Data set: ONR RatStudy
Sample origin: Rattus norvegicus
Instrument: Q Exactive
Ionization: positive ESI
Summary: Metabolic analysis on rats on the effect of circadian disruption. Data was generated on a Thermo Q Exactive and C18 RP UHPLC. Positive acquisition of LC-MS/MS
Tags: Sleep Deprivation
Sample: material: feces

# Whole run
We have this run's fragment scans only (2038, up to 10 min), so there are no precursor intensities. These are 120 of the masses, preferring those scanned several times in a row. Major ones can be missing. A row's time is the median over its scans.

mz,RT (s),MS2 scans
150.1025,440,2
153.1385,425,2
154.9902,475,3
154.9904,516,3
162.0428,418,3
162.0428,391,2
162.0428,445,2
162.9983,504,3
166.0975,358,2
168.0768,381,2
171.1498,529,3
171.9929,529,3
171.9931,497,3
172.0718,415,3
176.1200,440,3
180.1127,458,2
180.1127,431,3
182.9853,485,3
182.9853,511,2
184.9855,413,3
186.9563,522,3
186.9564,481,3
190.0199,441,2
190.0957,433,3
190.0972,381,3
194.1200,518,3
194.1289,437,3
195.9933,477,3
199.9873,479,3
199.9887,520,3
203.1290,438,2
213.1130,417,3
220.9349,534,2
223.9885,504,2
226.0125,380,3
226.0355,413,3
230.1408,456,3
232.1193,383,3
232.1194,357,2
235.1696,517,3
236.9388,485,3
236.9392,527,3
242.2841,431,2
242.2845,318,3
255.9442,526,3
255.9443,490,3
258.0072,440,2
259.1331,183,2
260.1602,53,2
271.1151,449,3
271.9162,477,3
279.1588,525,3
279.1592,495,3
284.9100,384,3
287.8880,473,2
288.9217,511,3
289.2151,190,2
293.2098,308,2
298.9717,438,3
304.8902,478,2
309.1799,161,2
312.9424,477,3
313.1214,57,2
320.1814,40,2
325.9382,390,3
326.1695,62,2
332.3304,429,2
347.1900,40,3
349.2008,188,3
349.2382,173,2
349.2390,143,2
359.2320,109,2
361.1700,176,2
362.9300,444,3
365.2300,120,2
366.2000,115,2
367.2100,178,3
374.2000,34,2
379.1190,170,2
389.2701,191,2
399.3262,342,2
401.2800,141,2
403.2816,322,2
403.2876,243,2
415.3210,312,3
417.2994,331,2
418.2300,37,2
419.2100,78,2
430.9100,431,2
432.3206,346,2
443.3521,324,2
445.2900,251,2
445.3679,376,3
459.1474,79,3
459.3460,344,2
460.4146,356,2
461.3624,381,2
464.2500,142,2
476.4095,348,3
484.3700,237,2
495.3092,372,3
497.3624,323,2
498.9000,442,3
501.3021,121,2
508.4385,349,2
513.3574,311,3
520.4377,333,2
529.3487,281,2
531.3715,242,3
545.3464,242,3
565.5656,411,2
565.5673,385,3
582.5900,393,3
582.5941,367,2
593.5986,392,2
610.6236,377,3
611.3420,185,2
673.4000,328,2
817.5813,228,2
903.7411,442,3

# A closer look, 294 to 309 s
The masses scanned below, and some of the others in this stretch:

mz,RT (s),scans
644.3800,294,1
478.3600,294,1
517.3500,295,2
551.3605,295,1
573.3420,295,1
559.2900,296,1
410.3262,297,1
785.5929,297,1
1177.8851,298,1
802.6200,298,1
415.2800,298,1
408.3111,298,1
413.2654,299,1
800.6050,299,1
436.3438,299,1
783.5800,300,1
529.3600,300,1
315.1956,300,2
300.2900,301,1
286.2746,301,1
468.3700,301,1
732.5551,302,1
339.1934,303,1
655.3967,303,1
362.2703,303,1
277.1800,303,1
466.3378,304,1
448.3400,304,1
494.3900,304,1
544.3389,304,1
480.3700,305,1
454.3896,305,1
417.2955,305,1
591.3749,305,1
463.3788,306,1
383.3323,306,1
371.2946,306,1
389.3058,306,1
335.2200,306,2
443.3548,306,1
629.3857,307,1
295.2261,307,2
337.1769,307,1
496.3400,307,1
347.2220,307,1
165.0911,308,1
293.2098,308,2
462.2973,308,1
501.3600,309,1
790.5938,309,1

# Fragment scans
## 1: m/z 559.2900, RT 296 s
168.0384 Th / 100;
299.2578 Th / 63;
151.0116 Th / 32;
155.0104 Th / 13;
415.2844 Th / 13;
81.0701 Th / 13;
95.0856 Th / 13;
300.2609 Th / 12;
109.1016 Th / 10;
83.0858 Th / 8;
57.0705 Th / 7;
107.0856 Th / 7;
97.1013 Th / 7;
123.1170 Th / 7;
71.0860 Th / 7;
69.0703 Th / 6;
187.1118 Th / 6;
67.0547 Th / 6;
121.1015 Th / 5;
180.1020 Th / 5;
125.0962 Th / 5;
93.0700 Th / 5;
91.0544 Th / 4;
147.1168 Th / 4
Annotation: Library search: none. Formula: undetermined. Low-mass fragments fit 123.1170 C9H15+, 109.1016 C8H13+, 107.0856 C8H11+, 97.1013 C7H13+, 95.0856 C7H11+, 83.0858 C6H11+, 81.0701 C6H9+, 71.0860 C5H11+, 69.0703 C5H9+, 67.0547 C5H7+, 57.0705 C4H9+.

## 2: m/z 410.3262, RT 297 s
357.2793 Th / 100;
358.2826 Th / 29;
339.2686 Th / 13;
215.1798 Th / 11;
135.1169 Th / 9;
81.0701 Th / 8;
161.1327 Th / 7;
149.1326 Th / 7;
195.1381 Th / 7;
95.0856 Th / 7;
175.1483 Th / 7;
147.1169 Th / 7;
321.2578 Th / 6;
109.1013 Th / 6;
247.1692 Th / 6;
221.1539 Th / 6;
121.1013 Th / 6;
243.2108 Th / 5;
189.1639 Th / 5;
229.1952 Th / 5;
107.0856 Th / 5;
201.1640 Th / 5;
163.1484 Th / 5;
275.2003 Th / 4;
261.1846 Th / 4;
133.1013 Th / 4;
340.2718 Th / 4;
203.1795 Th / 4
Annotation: Putatively Deoxycholic acid (C24H40O4, [M+NH4]+): CC(CCC(=O)O)C1CCC2C3CCC4CC(O)CCC4(C)C3CC(O)C12C Could also be ChenoDeoxyCholic acid (CC(CCC(=O)O)C1CCC2C3C(O)CC4CC(O)CCC4(C)C3CCC12C). Class: Steroids and steroid derivatives.
Fragment ions:
357.2793 C24H37O2+ loss of 2 H2O + NH3
339.2686 C24H35O+
321.2578 C24H33+
221.1539 C14H21O2+
215.1798 C16H23+
201.1640 C15H21+
195.1381 C12H19O2+
189.1639 C14H21+
175.1483 C13H19+
163.1484 C12H19+
161.1327 C12H17+
149.1326 C11H17+
147.1169 C11H15+
135.1169 C10H15+
133.1013 C10H13+
121.1013 C9H13+
109.1013 C8H13+
107.0856 C8H11+
95.0856 C7H11+
81.0701 C6H9+

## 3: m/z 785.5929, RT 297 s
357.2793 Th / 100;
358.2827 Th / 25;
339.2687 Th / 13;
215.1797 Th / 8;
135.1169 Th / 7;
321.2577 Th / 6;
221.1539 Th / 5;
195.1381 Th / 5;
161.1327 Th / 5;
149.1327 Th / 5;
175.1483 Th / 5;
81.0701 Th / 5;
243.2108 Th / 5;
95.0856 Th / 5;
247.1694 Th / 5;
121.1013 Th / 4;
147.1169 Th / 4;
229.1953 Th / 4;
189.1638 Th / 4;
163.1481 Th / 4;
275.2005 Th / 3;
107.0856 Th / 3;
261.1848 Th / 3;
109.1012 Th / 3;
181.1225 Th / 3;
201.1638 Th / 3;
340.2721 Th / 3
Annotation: Appears at about the same time as scan 2, and the two masses fit one molecule, C24H40O4, as [M+NH4]+ there and [2M+H]+ here. That would make the ion C48H81O8+.
Fragment ions:
357.2793 C24H37O2+
339.2687 C24H35O+
321.2577 C24H33+
247.1694 C16H23O2+
243.2108 C18H27+
221.1539 C14H21O2+
215.1797 C16H23+
195.1381 C12H19O2+
175.1483 C13H19+
161.1327 C12H17+
149.1327 C11H17+
147.1169 C11H15+
135.1169 C10H15+
121.1013 C9H13+
95.0856 C7H11+
81.0701 C6H9+

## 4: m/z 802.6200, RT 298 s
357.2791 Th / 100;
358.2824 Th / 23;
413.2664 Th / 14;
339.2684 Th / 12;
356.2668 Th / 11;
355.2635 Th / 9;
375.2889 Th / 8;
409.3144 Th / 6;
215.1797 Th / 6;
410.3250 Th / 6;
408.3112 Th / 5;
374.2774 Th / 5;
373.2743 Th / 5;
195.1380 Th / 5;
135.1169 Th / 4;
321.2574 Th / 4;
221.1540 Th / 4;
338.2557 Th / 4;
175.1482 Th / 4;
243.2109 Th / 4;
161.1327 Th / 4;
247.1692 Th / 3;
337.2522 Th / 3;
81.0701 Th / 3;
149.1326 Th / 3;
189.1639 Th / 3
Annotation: Elutes with scan 2, and the two masses fit one molecule, C24H40O4, as [M+NH4]+ there and [2M+NH4]+ here. So this ion is probably C48H84NO8+.
Fragment ions:
410.3250 C24H44NO4+
409.3144 C21H45O7+
408.3112 C24H42NO4+
375.2889 C24H39O3+
373.2743 C24H37O3+
357.2791 C24H37O2+
355.2635 C24H35O2+
339.2684 C24H35O+
321.2574 C24H33+
221.1540 C14H21O2+
215.1797 C16H23+
195.1380 C12H19O2+
135.1169 C10H15+

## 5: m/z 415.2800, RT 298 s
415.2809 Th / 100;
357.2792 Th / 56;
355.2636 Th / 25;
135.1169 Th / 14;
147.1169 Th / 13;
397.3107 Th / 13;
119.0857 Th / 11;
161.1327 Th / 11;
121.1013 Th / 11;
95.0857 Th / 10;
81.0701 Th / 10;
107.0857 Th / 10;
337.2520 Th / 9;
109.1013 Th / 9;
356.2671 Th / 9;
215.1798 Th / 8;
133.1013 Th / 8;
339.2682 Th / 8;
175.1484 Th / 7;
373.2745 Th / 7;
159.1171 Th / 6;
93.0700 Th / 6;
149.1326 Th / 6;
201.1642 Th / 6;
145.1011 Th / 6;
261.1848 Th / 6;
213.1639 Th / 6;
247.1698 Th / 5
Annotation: Appears at about the same time as scan 2, and together they fit one molecule, C24H40O4, as [M+NH4]+ there and [M+Na]+ here. Going by this scan only: [M+Na]+ of C24H40O4; probably ChenoDeoxyCholic acid, CC(CCC(=O)O)C1CCC2C3C(O)CC4CC(O)CCC4(C)C3CCC12C or a near isomer. (p = 0.85). Likely class: Steroids and steroid derivatives.
Fragment ions:
415.2809 C24H40NaO4+ precursor
373.2745 C24H37O3+
357.2792 C24H37O2+
355.2636 C24H35O2+
261.1848 C17H25O2+
247.1698 C16H23O2+
215.1798 C16H23+
213.1639 C16H21+
201.1642 C15H21+
175.1484 C13H19+
161.1327 C12H17+
159.1171 C12H15+
149.1326 C11H17+
147.1169 C11H15+
145.1011 C11H13+
135.1169 C10H15+
133.1013 C10H13+
121.1013 C9H13+
119.0857 C9H11+
109.1013 C8H13+
107.0857 C8H11+
95.0857 C7H11+
93.0700 C7H9+
81.0701 C6H9+

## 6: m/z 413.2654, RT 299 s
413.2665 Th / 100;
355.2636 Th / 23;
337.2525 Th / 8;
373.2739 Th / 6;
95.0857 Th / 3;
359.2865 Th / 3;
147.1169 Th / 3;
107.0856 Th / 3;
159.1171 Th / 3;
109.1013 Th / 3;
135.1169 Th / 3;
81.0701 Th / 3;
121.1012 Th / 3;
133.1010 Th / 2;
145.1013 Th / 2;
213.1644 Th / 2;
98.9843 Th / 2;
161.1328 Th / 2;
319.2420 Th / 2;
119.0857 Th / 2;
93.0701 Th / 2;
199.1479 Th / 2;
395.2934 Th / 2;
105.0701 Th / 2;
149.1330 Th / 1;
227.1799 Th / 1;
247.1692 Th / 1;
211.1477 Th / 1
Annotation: Likely formula C24H38O4 ([M+Na]+, ion C24H38NaO4+). (p = 0.98). Likely class: Steroids and steroid derivatives.
Fragment ions:
413.2665 C24H38NaO4+ precursor
355.2636 C24H35O2+
319.2420 C24H31+
247.1692 C16H23O2+
227.1799 C17H23+
213.1644 C16H21+
211.1477 C16H19+
199.1479 C15H19+
161.1328 C12H17+
159.1171 C12H15+
149.1330 C11H17+
147.1169 C11H15+
145.1013 C11H13+
135.1169 C10H15+
133.1010 C10H13+
121.1012 C9H13+
119.0857 C9H11+
109.1013 C8H13+
107.0856 C8H11+
105.0701 C8H9+
95.0857 C7H11+
93.0701 C7H9+
81.0701 C6H9+
Ranked candidates for C24H38O4 [M+Na]+:
Apocholic acid, CC(CCC(=O)O)C1CCC2=C3CCC4CC(O)CCC4(C)C3CC(O)C21C: 21%
3a,7k-chenodeoxy-cholic-acid, CC(CCC(=O)O)C1CCC2C3C(=O)CC4CC(O)CCC4(C)C3CCC12C: 19%
6beta-Hydroxy-3-oxo-5beta-cholan-24-oic Acid, CC(CCC(=O)O)C1CCC2C3CC(O)C4CC(=O)CCC4(C)C3CCC12C: 6%
3beta-Hydroxy-11-oxo-5beta-cholan-24-oic Acid, CC(CCC(=O)O)C1CCC2C3CCC4CC(O)CCC4(C)C3C(=O)CC12C: 6%
not listed: 48%

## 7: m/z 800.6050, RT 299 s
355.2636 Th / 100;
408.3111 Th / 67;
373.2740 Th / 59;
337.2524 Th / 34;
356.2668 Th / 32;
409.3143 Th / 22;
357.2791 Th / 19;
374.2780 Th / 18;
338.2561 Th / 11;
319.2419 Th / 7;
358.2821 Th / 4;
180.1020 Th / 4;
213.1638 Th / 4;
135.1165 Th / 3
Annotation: Best ion formula, uncertain: C48H82NO8+. This ion alone may not settle the call. (p = 0.78).
Fragment ions:
408.3111 C24H42NO4+
373.2740 C24H37O3+
357.2791 C24H37O2+
355.2636 C24H35O2+
337.2524 C24H33O+
319.2419 C24H31+

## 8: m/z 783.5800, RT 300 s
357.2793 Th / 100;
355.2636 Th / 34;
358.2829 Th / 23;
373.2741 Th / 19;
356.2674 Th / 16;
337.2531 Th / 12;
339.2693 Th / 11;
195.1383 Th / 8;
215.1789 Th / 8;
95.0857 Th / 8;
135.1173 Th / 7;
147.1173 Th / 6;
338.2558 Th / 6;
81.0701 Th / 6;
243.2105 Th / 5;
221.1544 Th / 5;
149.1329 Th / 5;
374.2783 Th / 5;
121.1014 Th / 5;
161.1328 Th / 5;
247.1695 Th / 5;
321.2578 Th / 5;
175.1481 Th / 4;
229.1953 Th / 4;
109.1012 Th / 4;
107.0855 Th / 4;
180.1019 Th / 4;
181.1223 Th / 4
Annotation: [M+H]+ of C48H78O8; a weak lead is CC(CCC(=O)O)C1CCC2C3C(O)CC4CC(OC(=O)CCC(C)C5CCC6C7C(O)CC8CC(O)CCC8(C)C7CC(O)C56C)CCC4(C)C3CCC12C or something close to it. (p = 0.51).
Fragment ions:
373.2741 C24H37O3+
357.2793 C24H37O2+
355.2636 C24H35O2+
339.2693 C24H35O+
337.2531 C24H33O+
321.2578 C24H33+
247.1695 C16H23O2+
243.2105 C18H27+
229.1953 C17H25+
221.1544 C14H21O2+
215.1789 C16H23+
195.1383 C12H19O2+
175.1481 C13H19+
161.1328 C12H17+
149.1329 C11H17+
147.1173 C11H15+
135.1173 C10H15+
121.1014 C9H13+
109.1012 C8H13+
107.0855 C8H11+
95.0857 C7H11+
81.0701 C6H9+
Ranked candidates for C48H78O8 [M+H]+:
CC(CCC(=O)O)C1CCC2C3C(O)CC4CC(OC(=O)CCC(C)C5CCC6C7C(O)CC8CC(O)CCC8(C)C7CC(O)C56C)CCC4(C)C3CCC12C: 38%
CC(CCC(=O)OC1CCC2(C)C(C1)CC(O)C1C2CC(O)C2(C)C(C(C)CCC(=O)O)CCC12)C1CCC2C3CCC4CC(O)CCC4(C)C3CC(O)C12C: 10%
CC(CCC(=O)OC1CCC2(C)C(C1)CC(O)C1C2CC(O)C2(C)C(C(C)CCC(=O)O)CCC12)C1CCC2C3C(O)CC4CC(O)CCC4(C)C3CCC12C: 7%
not listed: 45%

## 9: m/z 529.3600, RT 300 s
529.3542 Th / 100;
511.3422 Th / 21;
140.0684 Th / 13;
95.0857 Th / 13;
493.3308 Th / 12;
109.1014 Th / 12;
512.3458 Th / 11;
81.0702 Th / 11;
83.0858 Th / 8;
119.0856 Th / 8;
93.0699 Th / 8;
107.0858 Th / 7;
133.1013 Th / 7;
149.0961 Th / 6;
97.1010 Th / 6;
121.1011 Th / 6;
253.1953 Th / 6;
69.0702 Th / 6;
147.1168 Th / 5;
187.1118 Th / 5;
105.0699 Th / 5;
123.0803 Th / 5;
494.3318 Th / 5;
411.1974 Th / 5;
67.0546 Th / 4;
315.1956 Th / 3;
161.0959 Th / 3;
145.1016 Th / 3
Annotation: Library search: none. Formula: undetermined. Low-mass fragments fit 147.1168 C11H15+, 145.1016 C11H13+, 133.1013 C10H13+, 121.1011 C9H13+, 119.0856 C9H11+, 109.1014 C8H13+, 107.0858 C8H11+, 105.0699 C8H9+, 97.1010 C7H13+, 95.0857 C7H11+, 93.0699 C7H9+, 83.0858 C6H11+, 81.0702 C6H9+, 69.0702 C5H9+, 67.0546 C5H7+.

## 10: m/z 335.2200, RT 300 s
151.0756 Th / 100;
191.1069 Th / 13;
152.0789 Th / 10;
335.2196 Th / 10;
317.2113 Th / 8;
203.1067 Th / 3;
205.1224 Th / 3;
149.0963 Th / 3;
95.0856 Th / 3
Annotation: Tentatively 7'-Carboxy-gamma-chromanol, Cc1c(O)cc2c(c1C)OC(C)(CCCC(C)CCC(=O)O)CC2 (C20H30O4, [M+H]+). (p = 0.54). Likely class: Benzopyrans.
Fragment ions:
335.2196 C20H31O4+ precursor
317.2113 C20H29O3+ loss of H2O
191.1069 C12H15O2+
151.0756 C9H11O2+
Ranked candidates for C20H30O4 [M+H]+:
7'-Carboxy-gamma-chromanol, Cc1c(O)cc2c(c1C)OC(C)(CCCC(C)CCC(=O)O)CC2: 54%
CC(=O)C(C)CCCC(C)(O)CCC1=C(C)C(=O)C(C)=C(C)C1=O: 3%
not listed: 43%

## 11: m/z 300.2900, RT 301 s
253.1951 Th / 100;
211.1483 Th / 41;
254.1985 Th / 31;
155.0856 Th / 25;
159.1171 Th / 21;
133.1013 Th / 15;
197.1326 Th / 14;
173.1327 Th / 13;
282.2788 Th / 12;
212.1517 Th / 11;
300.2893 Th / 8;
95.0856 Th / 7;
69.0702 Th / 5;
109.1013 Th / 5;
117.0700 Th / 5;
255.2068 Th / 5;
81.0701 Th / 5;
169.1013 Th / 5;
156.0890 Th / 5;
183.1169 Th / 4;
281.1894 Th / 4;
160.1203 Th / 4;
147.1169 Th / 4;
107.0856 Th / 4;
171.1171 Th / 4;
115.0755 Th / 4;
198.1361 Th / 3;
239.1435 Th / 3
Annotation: Likely formula C18H37NO2 ([M+H]+, ion C18H38NO2+). Much of the strong signal is not assigned to this ion.

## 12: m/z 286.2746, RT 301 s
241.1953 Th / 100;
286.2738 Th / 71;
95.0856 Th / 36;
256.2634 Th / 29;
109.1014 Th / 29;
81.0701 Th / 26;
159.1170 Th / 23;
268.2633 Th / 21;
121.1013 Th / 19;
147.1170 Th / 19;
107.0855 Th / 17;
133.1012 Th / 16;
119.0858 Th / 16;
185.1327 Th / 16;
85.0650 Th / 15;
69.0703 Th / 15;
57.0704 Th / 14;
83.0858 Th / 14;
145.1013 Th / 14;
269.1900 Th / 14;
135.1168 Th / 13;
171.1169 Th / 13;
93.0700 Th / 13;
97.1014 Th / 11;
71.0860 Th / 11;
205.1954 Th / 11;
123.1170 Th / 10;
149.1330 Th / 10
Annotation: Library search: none. Formula: undetermined. Neutral losses: H2O to 268.2633, CH2O to 256.2634. Low-mass fragments fit 97.1014 C7H13+, 83.0858 C6H11+, 81.0701 C6H9+, 71.0860 C5H11+, 69.0703 C5H9+, 57.0704 C4H9+.

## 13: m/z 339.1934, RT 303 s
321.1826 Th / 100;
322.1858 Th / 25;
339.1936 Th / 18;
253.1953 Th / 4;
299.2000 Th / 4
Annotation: Likely formula C20H28O3 ([M+Na]+, ion C20H28NaO3+). (p = 0.92).
Fragment ions:
339.1936 C20H28NaO3+ precursor
321.1826 C20H26NaO2+ loss of H2O
Ranked candidates for C20H28O3 [M+Na]+:
CC(C)(O)c1ccc2c(c1)CCC1C(C)(C(=O)O)CCCC21C: 47%
CC(C)c1ccc2c(c1)C(O)CC1C(C)(C(=O)O)CCCC21C: 10%
not listed: 43%

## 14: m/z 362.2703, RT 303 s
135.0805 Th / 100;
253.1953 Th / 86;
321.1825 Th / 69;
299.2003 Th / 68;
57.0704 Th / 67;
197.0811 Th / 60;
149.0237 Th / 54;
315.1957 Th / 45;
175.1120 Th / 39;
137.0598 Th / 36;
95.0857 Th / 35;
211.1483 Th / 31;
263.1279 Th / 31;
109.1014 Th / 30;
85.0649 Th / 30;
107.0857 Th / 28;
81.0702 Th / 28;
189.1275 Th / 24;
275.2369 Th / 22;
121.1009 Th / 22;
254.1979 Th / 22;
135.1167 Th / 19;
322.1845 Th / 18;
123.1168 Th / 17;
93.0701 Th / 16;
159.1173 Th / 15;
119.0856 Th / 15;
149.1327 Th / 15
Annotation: Likely formula C22H32O3 ([M+NH4]+, ion C22H36NO3+). (p = 0.92). Likely class: Prenol lipids.
Fragment ions:
299.2003 C20H27O2+
275.2369 C19H31O+ loss of C3H5NO2
253.1953 C19H25+
189.1275 C13H17O+
175.1120 C12H15O+
159.1173 C12H15+
149.1327 C11H17+
149.0237 C8H5O3+
137.0598 C8H9O2+
135.1167 C10H15+
135.0805 C9H11O+
123.1168 C9H15+
121.1009 C9H13+
119.0856 C9H11+
109.1014 C8H13+
107.0857 C8H11+
95.0857 C7H11+
93.0701 C7H9+
85.0649 C5H9O+
81.0702 C6H9+
57.0704 C4H9+
Ranked candidates for C22H32O3 [M+NH4]+:
7beta-ethoxycallitirisic acid, CCOC1CC2C(C)(C(=O)O)CCCC2(C)c2ccc(C(C)C)cc21: 23%
CCOC(=O)C1(C)CCCC2(C)c3ccc(C(C)C)cc3C(O)CC12: 7%
not listed: 70%

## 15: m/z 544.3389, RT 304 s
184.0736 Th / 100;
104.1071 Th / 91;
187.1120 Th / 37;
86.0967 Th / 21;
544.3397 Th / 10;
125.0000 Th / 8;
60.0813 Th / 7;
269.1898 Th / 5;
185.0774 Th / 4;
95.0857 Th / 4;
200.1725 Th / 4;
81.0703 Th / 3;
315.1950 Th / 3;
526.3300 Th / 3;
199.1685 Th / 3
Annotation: lysophosphatidylcholine; LPC 20:4; C28H50NO7P; [M+H]+.
Fragment ions:
544.3397 C28H51NO7P+ precursor
269.1898 C19H25O+
187.1120 C13H15O+
184.0736 C5H15NO4P+
125.0000 C2H6O4P+
104.1071 C5H14NO+
86.0967 C5H12N+
60.0813 C3H10N+

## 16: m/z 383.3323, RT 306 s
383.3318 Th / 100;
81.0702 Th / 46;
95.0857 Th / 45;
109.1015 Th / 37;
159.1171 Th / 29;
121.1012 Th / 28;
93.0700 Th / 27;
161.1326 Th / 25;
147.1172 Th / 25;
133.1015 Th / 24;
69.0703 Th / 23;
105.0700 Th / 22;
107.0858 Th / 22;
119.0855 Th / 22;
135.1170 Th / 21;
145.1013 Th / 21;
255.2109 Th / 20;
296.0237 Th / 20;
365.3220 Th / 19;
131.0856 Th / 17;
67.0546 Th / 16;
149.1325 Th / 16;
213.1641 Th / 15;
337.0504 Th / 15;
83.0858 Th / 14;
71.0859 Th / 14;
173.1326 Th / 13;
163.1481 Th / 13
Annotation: Ion formula C27H43O+; adduct and structure open. (p = 1.00). Likely class: Steroids and steroid derivatives. Possibly formed in the source.
Fragment ions:
383.3318 C27H43O+ precursor
365.3220 C27H41+ loss of H2O
255.2109 C19H27+
213.1641 C16H21+
173.1326 C13H17+
163.1481 C12H19+
161.1326 C12H17+
159.1171 C12H15+
149.1325 C11H17+
147.1172 C11H15+
145.1013 C11H13+
135.1170 C10H15+
133.1015 C10H13+
131.0856 C10H11+
121.1012 C9H13+
119.0855 C9H11+
109.1015 C8H13+
107.0858 C8H11+
105.0700 C8H9+
95.0857 C7H11+
93.0700 C7H9+
83.0858 C6H11+
81.0702 C6H9+
71.0859 C5H11+
69.0703 C5H9+
67.0546 C5H7+

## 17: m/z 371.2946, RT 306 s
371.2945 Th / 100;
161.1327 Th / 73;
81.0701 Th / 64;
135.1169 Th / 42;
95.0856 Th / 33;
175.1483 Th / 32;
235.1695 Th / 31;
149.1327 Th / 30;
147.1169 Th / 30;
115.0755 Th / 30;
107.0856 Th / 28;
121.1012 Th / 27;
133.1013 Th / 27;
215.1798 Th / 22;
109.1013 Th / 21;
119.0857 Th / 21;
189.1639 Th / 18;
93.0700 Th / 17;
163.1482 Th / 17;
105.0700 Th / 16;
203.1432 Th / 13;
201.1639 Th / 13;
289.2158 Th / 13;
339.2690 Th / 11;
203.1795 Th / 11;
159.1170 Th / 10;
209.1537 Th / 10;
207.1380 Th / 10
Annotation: Ion formula C25H39O2+; adduct and structure open. (p = 1.00). Likely class: Steroids and steroid derivatives.
Fragment ions:
371.2945 C25H39O2+ precursor
339.2690 C24H35O+ loss of CH4O
289.2158 C19H29O2+ loss of C6H10
235.1695 C15H23O2+
215.1798 C16H23+
209.1537 C13H21O2+
207.1380 C13H19O2+
203.1795 C15H23+
203.1432 C14H19O+
201.1639 C15H21+
189.1639 C14H21+
175.1483 C13H19+
163.1482 C12H19+
161.1327 C12H17+
159.1170 C12H15+
149.1327 C11H17+
147.1169 C11H15+
135.1169 C10H15+
133.1013 C10H13+
121.1012 C9H13+
119.0857 C9H11+
115.0755 C6H11O2+
109.1013 C8H13+
107.0856 C8H11+
105.0700 C8H9+
95.0856 C7H11+
93.0700 C7H9+
81.0701 C6H9+

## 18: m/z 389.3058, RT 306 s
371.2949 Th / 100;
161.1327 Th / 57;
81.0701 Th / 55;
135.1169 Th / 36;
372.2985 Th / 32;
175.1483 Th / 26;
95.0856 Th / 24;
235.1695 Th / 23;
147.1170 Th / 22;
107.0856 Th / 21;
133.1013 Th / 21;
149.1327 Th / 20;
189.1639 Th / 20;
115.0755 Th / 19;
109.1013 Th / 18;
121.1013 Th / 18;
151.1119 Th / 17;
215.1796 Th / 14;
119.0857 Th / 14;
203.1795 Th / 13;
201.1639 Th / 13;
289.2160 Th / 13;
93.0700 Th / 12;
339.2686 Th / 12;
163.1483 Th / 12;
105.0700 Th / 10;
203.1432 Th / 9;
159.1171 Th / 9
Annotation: Ion formula C25H41O3+; adduct and structure open. (p = 1.00). Likely class: Steroids and steroid derivatives.
Fragment ions:
371.2949 C25H39O2+ loss of H2O
339.2686 C24H35O+
289.2160 C19H29O2+
235.1695 C15H23O2+
215.1796 C16H23+
203.1795 C15H23+
203.1432 C14H19O+
201.1639 C15H21+
189.1639 C14H21+
175.1483 C13H19+
163.1483 C12H19+
161.1327 C12H17+
159.1171 C12H15+
151.1119 C10H15O+
149.1327 C11H17+
147.1170 C11H15+
135.1169 C10H15+
133.1013 C10H13+
121.1013 C9H13+
119.0857 C9H11+
115.0755 C6H11O2+
109.1013 C8H13+
107.0856 C8H11+
105.0700 C8H9+
95.0856 C7H11+
93.0700 C7H9+
81.0701 C6H9+
Ranked candidates for C25H42O4 [M+H-H2O]+:
Methyl Deoxycholate, COC(=O)CCC(C)C1CCC2C3CCC4CC(O)CCC4(C)C3CC(O)C12C: 23%
COC1CCC2(C)C(CCC3C2CC(O)C2(C)C(C(C)CCC(=O)O)CCC32)C1: 3%
not listed: 74%

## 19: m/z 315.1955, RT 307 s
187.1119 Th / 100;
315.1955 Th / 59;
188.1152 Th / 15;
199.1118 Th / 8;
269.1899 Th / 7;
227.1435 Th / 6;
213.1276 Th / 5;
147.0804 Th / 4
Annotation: [M+H]+, C20H26O3, O=C1CC2C(C)(C(=O)O)CCCC2(C)c2ccc(C(C)C)cc21, 1,4a-dimethyl-9-oxo-7-propan-2-yl-3,4,10,10a-tetrahydro-2H-phenanthrene-1-carboxylic acid [level 2]. Class: Prenol lipids.
Fragment ions:
315.1955 C20H27O3+ precursor
269.1899 C19H25O+ loss of CH2O2
227.1435 C16H19O+ loss of C4H8O2
213.1276 C15H17O+
199.1118 C14H15O+
187.1119 C13H15O+
147.0804 C10H11O+

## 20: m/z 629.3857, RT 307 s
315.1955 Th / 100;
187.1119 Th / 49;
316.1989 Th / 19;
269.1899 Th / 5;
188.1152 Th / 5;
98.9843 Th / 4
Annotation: Ion formula C40H53O6+; adduct and structure open. (p = 0.96). Likely class: Prenol lipids.
Fragment ions:
315.1955 C20H27O3+
269.1899 C19H25O+
187.1119 C13H15O+

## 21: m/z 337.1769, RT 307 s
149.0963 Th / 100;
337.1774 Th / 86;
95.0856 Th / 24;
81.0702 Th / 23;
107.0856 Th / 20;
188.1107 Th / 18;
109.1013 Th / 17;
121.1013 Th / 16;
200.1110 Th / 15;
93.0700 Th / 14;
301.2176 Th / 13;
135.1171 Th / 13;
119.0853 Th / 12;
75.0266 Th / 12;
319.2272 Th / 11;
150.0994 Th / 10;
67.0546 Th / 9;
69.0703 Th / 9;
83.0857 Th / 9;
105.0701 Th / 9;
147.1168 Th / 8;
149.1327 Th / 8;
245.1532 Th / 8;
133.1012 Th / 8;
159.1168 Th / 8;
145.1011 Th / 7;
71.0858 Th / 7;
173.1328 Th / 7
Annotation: [M+Na]+ of C20H26O3; a weak lead is 4-Oxoretinoic acid, CC(C=CC1=C(C)C(=O)CCC1(C)C)=CC=CC(C)=CC(=O)O or something close to it. A better scan would help confirm this. (p = 0.51).
Fragment ions:
337.1774 C20H26NaO3+ precursor
245.1532 C16H21O2+ loss of C4H5NaO
173.1328 C13H17+
159.1168 C12H15+
149.1327 C11H17+
149.0963 C10H13O+
147.1168 C11H15+
145.1011 C11H13+
135.1171 C10H15+
133.1012 C10H13+
121.1013 C9H13+
119.0853 C9H11+
109.1013 C8H13+
107.0856 C8H11+
105.0701 C8H9+
95.0856 C7H11+
93.0700 C7H9+
83.0857 C6H11+
81.0702 C6H9+
71.0858 C5H11+
69.0703 C5H9+
67.0546 C5H7+
Ranked candidates for C20H26O3 [M+Na]+:
4-Oxoretinoic acid, CC(C=CC1=C(C)C(=O)CCC1(C)C)=CC=CC(C)=CC(=O)O: 28%
CC(C)C1=C2C3CC=C(C=O)CC(=O)C3(C)CCC2(C=O)CC1: 4%
Momilactone A, C=CC1(C)CCC2C(=CC3OC(=O)C4(C)C(=O)CCC2(C)C34)C1: 4%
DACP analog of retinoic acid, CC(=O)C1=C(C=CC(C)=CC=CC(C)=CC(=O)O)C(C)(C)CC1: 3%
not listed: 61%

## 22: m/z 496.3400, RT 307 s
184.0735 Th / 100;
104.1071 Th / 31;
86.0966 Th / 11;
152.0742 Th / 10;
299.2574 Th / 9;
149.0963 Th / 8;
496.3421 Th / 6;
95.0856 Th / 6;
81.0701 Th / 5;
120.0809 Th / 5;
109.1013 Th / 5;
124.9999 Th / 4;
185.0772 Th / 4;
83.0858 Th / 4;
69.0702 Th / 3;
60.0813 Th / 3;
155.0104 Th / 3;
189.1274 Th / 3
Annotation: [M+H]+ of LPC 16:0, C24H50NO7P (rule-based lipid annotation).
Fragment ions:
496.3421 C24H51NO7P+ precursor
299.2574 C18H35O3+
184.0735 C5H15NO4P+
149.0963 C10H13O+
124.9999 C2H6O4P+
120.0809 C8H10N+
109.1013 C8H13+
104.1071 C5H14NO+
95.0856 C7H11+
86.0966 C5H12N+
81.0701 C6H9+

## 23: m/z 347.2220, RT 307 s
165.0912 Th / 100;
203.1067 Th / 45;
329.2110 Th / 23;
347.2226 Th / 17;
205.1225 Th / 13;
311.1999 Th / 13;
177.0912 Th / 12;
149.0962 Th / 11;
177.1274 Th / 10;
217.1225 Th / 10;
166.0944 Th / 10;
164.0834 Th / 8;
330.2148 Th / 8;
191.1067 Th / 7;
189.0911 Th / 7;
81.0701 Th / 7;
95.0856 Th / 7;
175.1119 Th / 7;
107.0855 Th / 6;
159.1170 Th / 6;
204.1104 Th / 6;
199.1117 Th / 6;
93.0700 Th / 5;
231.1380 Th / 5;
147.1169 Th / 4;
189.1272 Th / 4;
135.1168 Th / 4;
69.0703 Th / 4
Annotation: Likely formula C21H30O4 ([M+H]+, ion C21H31O4+). (p = 0.96).
Fragment ions:
347.2226 C21H31O4+ precursor
329.2110 C21H29O3+ loss of H2O
311.1999 C21H27O2+ loss of 2 H2O
231.1380 C15H19O2+
217.1225 C14H17O2+
205.1225 C13H17O2+
203.1067 C13H15O2+
199.1117 C14H15O+
191.1067 C12H15O2+
189.1272 C13H17O+
189.0911 C12H13O2+
177.1274 C12H17O+
177.0912 C11H13O2+
175.1119 C12H15O+
165.0912 C10H13O2+
159.1170 C12H15+
149.0962 C10H13O+
147.1169 C11H15+
135.1168 C10H15+
107.0855 C8H11+
95.0856 C7H11+
93.0700 C7H9+
81.0701 C6H9+
69.0703 C5H9+
Ranked candidates for C21H30O4 [M+H]+:
Cc1c(C)c2c(c(C)c1O)C=CC(C)(CCCC(C)CCC(=O)O)O2 (in silico): 13%
not listed: 87%

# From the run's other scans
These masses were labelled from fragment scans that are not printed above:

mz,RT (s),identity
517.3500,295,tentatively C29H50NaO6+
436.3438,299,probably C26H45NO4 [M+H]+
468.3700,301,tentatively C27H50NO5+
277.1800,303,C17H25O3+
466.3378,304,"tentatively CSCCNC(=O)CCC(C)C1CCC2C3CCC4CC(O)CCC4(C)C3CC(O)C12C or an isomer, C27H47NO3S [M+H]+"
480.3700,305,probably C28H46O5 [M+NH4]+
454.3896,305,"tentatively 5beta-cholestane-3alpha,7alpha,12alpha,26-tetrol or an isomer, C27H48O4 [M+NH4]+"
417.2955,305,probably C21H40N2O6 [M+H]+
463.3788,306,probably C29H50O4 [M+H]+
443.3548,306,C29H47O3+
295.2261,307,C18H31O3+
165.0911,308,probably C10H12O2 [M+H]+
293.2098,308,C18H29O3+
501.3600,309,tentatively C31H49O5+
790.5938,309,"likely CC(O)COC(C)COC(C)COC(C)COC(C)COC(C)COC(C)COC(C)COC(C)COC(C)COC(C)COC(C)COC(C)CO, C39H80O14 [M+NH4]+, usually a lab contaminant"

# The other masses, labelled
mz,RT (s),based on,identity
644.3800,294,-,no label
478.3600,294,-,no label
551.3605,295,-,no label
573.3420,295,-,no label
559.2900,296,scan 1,no label
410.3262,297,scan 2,"putatively Deoxycholic acid or an isomer, C24H40O4 [M+NH4]+"
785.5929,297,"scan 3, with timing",probably [2M+H]+ of the molecule that gives 410.3262 (putatively Deoxycholic acid or an isomer)
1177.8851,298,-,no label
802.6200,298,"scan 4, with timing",probably [2M+NH4]+ of the molecule that gives 410.3262 (putatively Deoxycholic acid or an isomer)
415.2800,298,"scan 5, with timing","likely ChenoDeoxyCholic acid or an isomer, C24H40O4 [M+Na]+, though it may just be [M+Na]+ of the molecule that gives 410.3262 (putatively Deoxycholic acid or an isomer)"
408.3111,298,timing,probably [M+NH4]+ of the molecule that gives 413.2654 (C24H38O4)
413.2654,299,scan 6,probably C24H38O4 [M+Na]+
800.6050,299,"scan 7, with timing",probably [M+NH4]+ of the molecule that gives 783.5800 (C48H78O8)
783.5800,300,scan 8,"tentatively CC(CCC(=O)O)C1CCC2C3C(O)CC4CC(OC(=O)CCC(C)C5CCC6C7C(O)CC8CC(O)CCC8(C)C7CC(O)C56C)CCC4(C)C3CCC12C or an isomer, C48H78O8 [M+H]+"
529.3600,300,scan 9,no label
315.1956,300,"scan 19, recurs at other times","putatively 1,4a-dimethyl-9-oxo-7-propan-2-yl-3,4,10,10a-tetrahydro-2H-phenanthrene-1-carboxylic acid, C20H26O3 [M+H]+ (perhaps background, or a peak's tail)"
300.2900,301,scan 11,probably C18H37NO2 [M+H]+ (the spectrum may be mixed)
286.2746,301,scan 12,no label
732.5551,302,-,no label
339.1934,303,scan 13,probably C20H28O3 [M+Na]+
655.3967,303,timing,probably [2M+Na]+ of the molecule that gives 339.1934 (C20H28O3)
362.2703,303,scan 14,probably C22H32O3 [M+NH4]+
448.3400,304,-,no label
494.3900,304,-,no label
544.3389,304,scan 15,"LPC 20:4, C28H50NO7P [M+H]+"
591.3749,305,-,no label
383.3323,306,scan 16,C27H43O+
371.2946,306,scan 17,C25H39O2+
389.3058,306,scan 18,C25H41O3+
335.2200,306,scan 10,"tentatively 7'-Carboxy-gamma-chromanol, C20H30O4 [M+H]+"
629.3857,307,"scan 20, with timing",probably [2M+H]+ of the molecule that gives 337.1769 (tentatively 4-Oxoretinoic acid or an isomer)
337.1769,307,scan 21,"tentatively 4-Oxoretinoic acid or an isomer, C20H26O3 [M+Na]+"
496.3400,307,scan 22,"LPC 16:0, C24H50NO7P [M+H]+"
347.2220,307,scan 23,probably C21H30O4 [M+H]+
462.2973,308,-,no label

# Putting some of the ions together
- At 297 s, 3 masses probably come from one molecule, putatively Deoxycholic acid or an isomer (C24H40O4): 410.3262 [M+NH4]+, 785.5929 [2M+H]+ and 802.6200 [2M+NH4]+.
- At 299 s, 2 masses probably come from one molecule, C24H38O4: 413.2654 [M+Na]+ and 408.3111 [M+NH4]+.
- At 300 s, 2 masses probably come from one molecule, tentatively CC(CCC(=O)O)C1CCC2C3C(O)CC4CC(OC(=O)CCC(C)C5CCC6C7C(O)CC8CC(O)CCC8(C)C7CC(O)C56C)CCC4(C)C3CCC12C or an isomer (C48H78O8): 783.5800 [M+H]+ and 800.6050 [M+NH4]+.
- At 303 s, 2 masses probably come from one molecule, C20H28O3: 339.1934 [M+Na]+ and 655.3967 [2M+Na]+.
- At 307 s, 2 masses probably come from one molecule, tentatively 4-Oxoretinoic acid or an isomer (C20H26O3): 337.1769 [M+Na]+ and 629.3857 [2M+H]+.